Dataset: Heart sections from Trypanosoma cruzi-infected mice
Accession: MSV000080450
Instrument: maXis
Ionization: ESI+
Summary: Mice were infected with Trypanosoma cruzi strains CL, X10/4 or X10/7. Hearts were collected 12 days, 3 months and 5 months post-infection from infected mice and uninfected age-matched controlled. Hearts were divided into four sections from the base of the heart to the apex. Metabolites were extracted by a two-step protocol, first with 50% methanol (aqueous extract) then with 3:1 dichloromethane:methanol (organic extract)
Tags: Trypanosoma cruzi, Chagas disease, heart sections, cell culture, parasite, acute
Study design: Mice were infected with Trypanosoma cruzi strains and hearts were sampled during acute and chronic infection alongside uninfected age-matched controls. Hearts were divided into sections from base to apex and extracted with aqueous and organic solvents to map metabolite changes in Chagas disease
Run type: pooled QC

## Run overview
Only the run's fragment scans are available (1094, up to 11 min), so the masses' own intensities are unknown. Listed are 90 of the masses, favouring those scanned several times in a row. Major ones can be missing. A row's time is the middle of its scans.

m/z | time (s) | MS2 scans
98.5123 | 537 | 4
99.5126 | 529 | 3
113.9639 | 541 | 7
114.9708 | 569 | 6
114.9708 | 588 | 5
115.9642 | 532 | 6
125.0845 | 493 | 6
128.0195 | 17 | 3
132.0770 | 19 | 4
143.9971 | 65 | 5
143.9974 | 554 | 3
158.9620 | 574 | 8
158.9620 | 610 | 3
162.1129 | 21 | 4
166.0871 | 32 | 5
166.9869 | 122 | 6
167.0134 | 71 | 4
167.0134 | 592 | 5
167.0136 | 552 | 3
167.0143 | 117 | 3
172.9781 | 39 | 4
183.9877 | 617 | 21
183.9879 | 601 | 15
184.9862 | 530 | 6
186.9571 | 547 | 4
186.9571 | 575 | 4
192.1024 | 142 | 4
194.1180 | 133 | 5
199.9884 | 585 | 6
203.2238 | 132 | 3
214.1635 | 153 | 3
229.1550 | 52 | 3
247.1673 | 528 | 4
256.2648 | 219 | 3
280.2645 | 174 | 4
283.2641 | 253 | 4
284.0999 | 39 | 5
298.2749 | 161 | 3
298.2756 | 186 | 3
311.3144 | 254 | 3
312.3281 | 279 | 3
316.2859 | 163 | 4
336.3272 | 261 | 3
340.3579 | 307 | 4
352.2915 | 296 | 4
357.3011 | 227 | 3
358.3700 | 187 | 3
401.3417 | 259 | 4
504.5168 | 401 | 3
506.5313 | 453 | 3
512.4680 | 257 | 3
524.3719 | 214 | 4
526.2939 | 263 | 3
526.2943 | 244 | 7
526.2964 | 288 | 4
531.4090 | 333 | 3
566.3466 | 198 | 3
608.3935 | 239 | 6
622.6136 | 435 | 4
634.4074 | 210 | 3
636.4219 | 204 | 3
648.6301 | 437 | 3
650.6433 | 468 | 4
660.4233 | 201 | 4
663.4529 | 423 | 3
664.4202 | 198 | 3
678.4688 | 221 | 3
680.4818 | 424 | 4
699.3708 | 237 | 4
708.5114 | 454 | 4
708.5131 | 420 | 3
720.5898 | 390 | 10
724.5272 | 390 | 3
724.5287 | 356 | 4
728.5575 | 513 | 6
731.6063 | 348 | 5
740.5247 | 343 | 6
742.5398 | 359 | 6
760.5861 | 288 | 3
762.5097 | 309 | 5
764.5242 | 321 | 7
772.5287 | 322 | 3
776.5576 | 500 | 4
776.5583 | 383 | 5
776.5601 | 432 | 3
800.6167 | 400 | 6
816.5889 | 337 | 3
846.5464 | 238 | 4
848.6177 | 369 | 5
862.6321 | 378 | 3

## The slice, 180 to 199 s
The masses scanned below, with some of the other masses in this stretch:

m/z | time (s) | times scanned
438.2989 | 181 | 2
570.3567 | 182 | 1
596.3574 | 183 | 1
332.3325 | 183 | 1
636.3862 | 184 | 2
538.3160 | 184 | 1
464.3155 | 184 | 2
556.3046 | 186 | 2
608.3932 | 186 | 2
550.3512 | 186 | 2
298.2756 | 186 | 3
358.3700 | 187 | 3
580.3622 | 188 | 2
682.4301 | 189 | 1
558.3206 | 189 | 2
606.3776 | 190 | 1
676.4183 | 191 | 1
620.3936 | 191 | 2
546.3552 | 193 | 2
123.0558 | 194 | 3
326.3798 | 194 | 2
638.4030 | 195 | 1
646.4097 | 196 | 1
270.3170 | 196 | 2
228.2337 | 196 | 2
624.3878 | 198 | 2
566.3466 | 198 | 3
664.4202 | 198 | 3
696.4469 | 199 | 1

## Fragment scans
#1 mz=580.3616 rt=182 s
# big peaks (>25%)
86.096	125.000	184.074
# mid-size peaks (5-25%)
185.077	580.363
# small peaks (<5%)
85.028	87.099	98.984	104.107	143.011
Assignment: C28H55NO9P+; most likely C28H54NO9P as [M+H]+. No structure assigned. (p = 0.93). Likely class: Glycerophospholipids.
Annotated peaks:
580.363 = C28H55NO9P+ precursor
104.107 = C5H14NO+
98.984 = H4O4P+
86.096 = C5H12N+

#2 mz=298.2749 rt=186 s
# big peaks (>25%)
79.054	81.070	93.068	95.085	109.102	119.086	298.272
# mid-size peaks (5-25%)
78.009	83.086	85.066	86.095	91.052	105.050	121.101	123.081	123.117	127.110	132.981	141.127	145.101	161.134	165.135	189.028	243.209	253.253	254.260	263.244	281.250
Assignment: The ion is C18H36NO2+. (p = 0.97).
Annotated peaks:
298.272 = C18H36NO2+ precursor
281.250 = C18H33O2+
253.253 = C17H33O+
161.134 = C12H17+
145.101 = C11H13+
141.127 = C9H17O+
127.110 = C8H15O+
123.117 = C9H15+
123.081 = C8H11O+
121.101 = C9H13+
119.086 = C9H11+
109.102 = C8H13+
95.085 = C7H11+
93.068 = C7H9+
86.095 = C5H12N+
85.066 = C5H9O+
83.086 = C6H11+
81.070 = C6H9+
79.054 = C6H7+
Ranked candidates for C18H35NO2 [M+H]+:
10-oxooctadecanamide, CCCCCCCCC(=O)CCCCCCCCC(N)=O: 0.04
11-oxooctadecanamide, CCCCCCCC(=O)CCCCCCCCCC(N)=O: 0.03
something else: 0.93

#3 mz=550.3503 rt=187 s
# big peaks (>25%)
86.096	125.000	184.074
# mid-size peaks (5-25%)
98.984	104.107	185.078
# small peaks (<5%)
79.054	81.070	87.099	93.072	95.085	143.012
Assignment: The ion is C27H53NO8P+. (p = 1.00). Likely class: Glycerophospholipids.
Annotated peaks:
104.107 = C5H14NO+
98.984 = H4O4P+
86.096 = C5H12N+

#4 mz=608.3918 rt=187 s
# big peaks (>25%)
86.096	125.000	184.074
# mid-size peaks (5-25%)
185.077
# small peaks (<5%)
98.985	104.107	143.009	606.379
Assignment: Tentatively the lipid PC 22:1;O (C30H58NO9P, [M+H]+). (p = 0.65).
Annotated peaks:
98.985 = H4O4P+
86.096 = C5H12N+

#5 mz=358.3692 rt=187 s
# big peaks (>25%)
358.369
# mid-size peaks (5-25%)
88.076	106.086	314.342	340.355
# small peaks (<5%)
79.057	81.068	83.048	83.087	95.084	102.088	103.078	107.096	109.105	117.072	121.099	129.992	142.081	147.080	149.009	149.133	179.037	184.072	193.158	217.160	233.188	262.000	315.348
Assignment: Tentative composition C22H48NO2+. This scan alone may not settle the call. (p = 0.83).
Annotated peaks:
358.369 = C22H48NO2+ precursor
340.355 = C22H46NO+
314.342 = C20H44NO+
149.133 = C11H17+
121.099 = C9H13+
106.086 = C4H12NO2+
95.084 = C7H11+
88.076 = C4H10NO+
83.087 = C6H11+
83.048 = C5H7O+

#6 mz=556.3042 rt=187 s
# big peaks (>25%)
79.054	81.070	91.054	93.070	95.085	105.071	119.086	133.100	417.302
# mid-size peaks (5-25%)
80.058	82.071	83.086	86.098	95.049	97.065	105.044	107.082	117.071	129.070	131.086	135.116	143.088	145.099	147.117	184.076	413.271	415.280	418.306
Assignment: The ion is C28H47NO8P+. (p = 0.97).
Annotated peaks:
417.302 = C26H41O4+
413.271 = C26H37O4+
147.117 = C11H15+
145.099 = C11H13+
135.116 = C10H15+
133.100 = C10H13+
131.086 = C10H11+
129.070 = C10H9+
119.086 = C9H11+
117.071 = C9H9+
105.071 = C8H9+
97.065 = C6H9O+
95.085 = C7H11+
95.049 = C6H7O+
93.070 = C7H9+
91.054 = C7H7+
83.086 = C6H11+
81.070 = C6H9+
79.054 = C6H7+

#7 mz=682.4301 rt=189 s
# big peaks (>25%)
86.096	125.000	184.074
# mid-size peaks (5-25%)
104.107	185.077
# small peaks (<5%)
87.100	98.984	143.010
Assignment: Low-mass fragments fit 104.107 C5H14NO+, 86.096 C5H12N+. Ranked ion formulas (unconfirmed): C38H61NNaO8+ 0.15.

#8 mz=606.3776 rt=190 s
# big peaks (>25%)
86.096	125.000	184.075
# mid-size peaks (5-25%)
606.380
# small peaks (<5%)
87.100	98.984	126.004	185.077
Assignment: Tentatively the lipid PC 22:2;O (C30H56NO9P, [M+H]+). (p = 0.55).
Annotated peaks:
606.380 = C30H57NO9P+ precursor
86.096 = C5H12N+

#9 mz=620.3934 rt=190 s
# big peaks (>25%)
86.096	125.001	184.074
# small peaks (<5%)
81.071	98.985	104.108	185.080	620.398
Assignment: The ion is C31H59NO9P+. (p = 0.99). Likely class: Glycerophospholipids.
Annotated peaks:
620.398 = C31H59NO9P+ precursor
86.096 = C5H12N+

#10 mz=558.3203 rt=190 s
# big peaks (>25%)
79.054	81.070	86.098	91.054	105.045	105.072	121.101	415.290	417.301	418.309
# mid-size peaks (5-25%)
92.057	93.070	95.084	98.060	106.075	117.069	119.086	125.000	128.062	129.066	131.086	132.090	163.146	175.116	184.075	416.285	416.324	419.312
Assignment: The ion is C28H49NO8P+. (p = 0.99).
Annotated peaks:
418.309 = C22H45NO4P+
417.301 = C26H41O4+
163.146 = C12H19+
131.086 = C10H11+
121.101 = C9H13+
119.086 = C9H11+
117.069 = C9H9+
98.060 = C5H8NO+
95.084 = C7H11+
93.070 = C7H9+
91.054 = C7H7+
86.098 = C5H12N+
81.070 = C6H9+
79.054 = C6H7+

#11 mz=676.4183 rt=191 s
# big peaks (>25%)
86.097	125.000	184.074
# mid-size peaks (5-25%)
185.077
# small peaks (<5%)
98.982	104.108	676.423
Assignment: Tentatively the lipid PC 26:3;O2 (C34H62NO10P, [M+H]+). (p = 0.66).
Annotated peaks:
676.423 = C34H63NO10P+ precursor
86.097 = C5H12N+

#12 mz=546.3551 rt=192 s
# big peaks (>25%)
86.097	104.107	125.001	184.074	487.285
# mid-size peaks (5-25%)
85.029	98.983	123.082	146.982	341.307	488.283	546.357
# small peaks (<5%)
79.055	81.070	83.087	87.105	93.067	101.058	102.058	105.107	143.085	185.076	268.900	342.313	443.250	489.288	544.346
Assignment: The ion is C26H54NNaO7P+. (p = 1.00). Likely class: Glycerophospholipids.
Annotated peaks:
546.357 = C26H54NNaO7P+ precursor
146.982 = C2H5NaO4P+
123.082 = C8H11O+
104.107 = C5H14NO+
86.097 = C5H12N+
85.029 = C4H5O2+

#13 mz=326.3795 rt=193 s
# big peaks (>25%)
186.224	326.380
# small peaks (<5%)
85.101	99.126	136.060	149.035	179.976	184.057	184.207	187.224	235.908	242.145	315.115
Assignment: [M]+ of C22H48N; a weak lead is Didecyl-dimethylammonium, CCCCCCCCCC[N+](C)(C)CCCCCCCCCC or something close to it.

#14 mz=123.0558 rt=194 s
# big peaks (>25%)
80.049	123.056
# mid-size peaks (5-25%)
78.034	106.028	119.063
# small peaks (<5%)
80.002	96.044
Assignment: Likely Nicotinamide, NC(=O)c1cccnc1 (C6H6N2O, [M+H]+). (p = 0.88). Likely class: Pyridines and derivatives.
Annotated peaks:
123.056 = C6H7N2O+ precursor
106.028 = C6H4NO+
96.044 = C5H6NO+
80.049 = C5H6N+
78.034 = C5H4N+
Ranked candidates for C6H6N2O [M+H]+:
Nicotinamide, NC(=O)c1cccnc1: 0.88
something else: 0.12

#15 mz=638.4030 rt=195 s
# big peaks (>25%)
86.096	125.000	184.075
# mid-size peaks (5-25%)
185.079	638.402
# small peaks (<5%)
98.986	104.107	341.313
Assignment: Tentatively the lipid PC 23:1;O2 (C31H60NO10P, [M+H]+). (p = 0.63).
Annotated peaks:
86.096 = C5H12N+

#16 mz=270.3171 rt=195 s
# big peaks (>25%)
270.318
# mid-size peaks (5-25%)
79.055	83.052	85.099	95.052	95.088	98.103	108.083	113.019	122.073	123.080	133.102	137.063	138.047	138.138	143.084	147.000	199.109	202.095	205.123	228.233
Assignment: Tentative composition C18H40N+. This scan alone may not settle the call.

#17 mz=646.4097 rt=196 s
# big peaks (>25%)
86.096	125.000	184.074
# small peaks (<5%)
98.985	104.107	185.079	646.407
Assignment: Tentative composition C33H61NO9P+.
Annotated peaks:
646.407 = C33H61NO9P+ precursor
86.096 = C5H12N+

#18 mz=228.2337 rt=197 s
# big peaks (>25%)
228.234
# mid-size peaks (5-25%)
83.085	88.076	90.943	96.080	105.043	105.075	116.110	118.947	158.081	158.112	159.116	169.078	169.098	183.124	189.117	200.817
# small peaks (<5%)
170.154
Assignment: The ion is C14H30NO+. This scan alone may not settle the call.

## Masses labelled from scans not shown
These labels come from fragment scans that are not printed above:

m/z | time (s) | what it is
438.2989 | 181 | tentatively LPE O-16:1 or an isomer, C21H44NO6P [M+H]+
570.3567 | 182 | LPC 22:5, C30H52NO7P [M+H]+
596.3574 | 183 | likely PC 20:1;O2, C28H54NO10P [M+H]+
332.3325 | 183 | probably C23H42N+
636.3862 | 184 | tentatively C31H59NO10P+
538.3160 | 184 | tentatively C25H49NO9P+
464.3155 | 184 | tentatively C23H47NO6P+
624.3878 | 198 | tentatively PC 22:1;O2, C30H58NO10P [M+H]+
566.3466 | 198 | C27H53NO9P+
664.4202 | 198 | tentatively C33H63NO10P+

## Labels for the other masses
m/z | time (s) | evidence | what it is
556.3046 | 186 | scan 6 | C28H47NO8P+
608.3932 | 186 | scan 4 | tentatively PC 22:1;O, C30H58NO9P [M+H]+
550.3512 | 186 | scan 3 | C27H53NO8P+
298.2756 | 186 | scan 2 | C18H36NO2+
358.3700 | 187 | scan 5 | tentatively C22H48NO2+
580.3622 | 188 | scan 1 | probably C28H54NO9P [M+H]+
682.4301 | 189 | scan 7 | unknown
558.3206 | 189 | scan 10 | C28H49NO8P+
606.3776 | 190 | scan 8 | tentatively PC 22:2;O, C30H56NO9P [M+H]+
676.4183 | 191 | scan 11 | tentatively PC 26:3;O2, C34H62NO10P [M+H]+
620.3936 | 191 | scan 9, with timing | probably [M+H-H2O]+ of the molecule that gives 638.4030 (tentatively PC 23:1;O2)
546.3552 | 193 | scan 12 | C26H54NNaO7P+
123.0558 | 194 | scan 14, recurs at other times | likely Nicotinamide, C6H6N2O [M+H]+ (perhaps background, or a peak's tail)
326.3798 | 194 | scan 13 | tentatively Didecyl-dimethylammonium or an isomer, C22H48N [M]+, usually a lab contaminant
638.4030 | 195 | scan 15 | tentatively PC 23:1;O2, C31H60NO10P [M+H]+
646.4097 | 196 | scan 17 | tentatively C33H61NO9P+
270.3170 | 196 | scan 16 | tentatively C18H40N+
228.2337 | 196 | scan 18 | probably C14H30NO+
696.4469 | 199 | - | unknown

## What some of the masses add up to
- At 195 s, 2 masses probably come from one molecule, tentatively PC 23:1;O2 (C31H60NO10P): 638.4030 [M+H]+ and 620.3936 [M+H-H2O]+.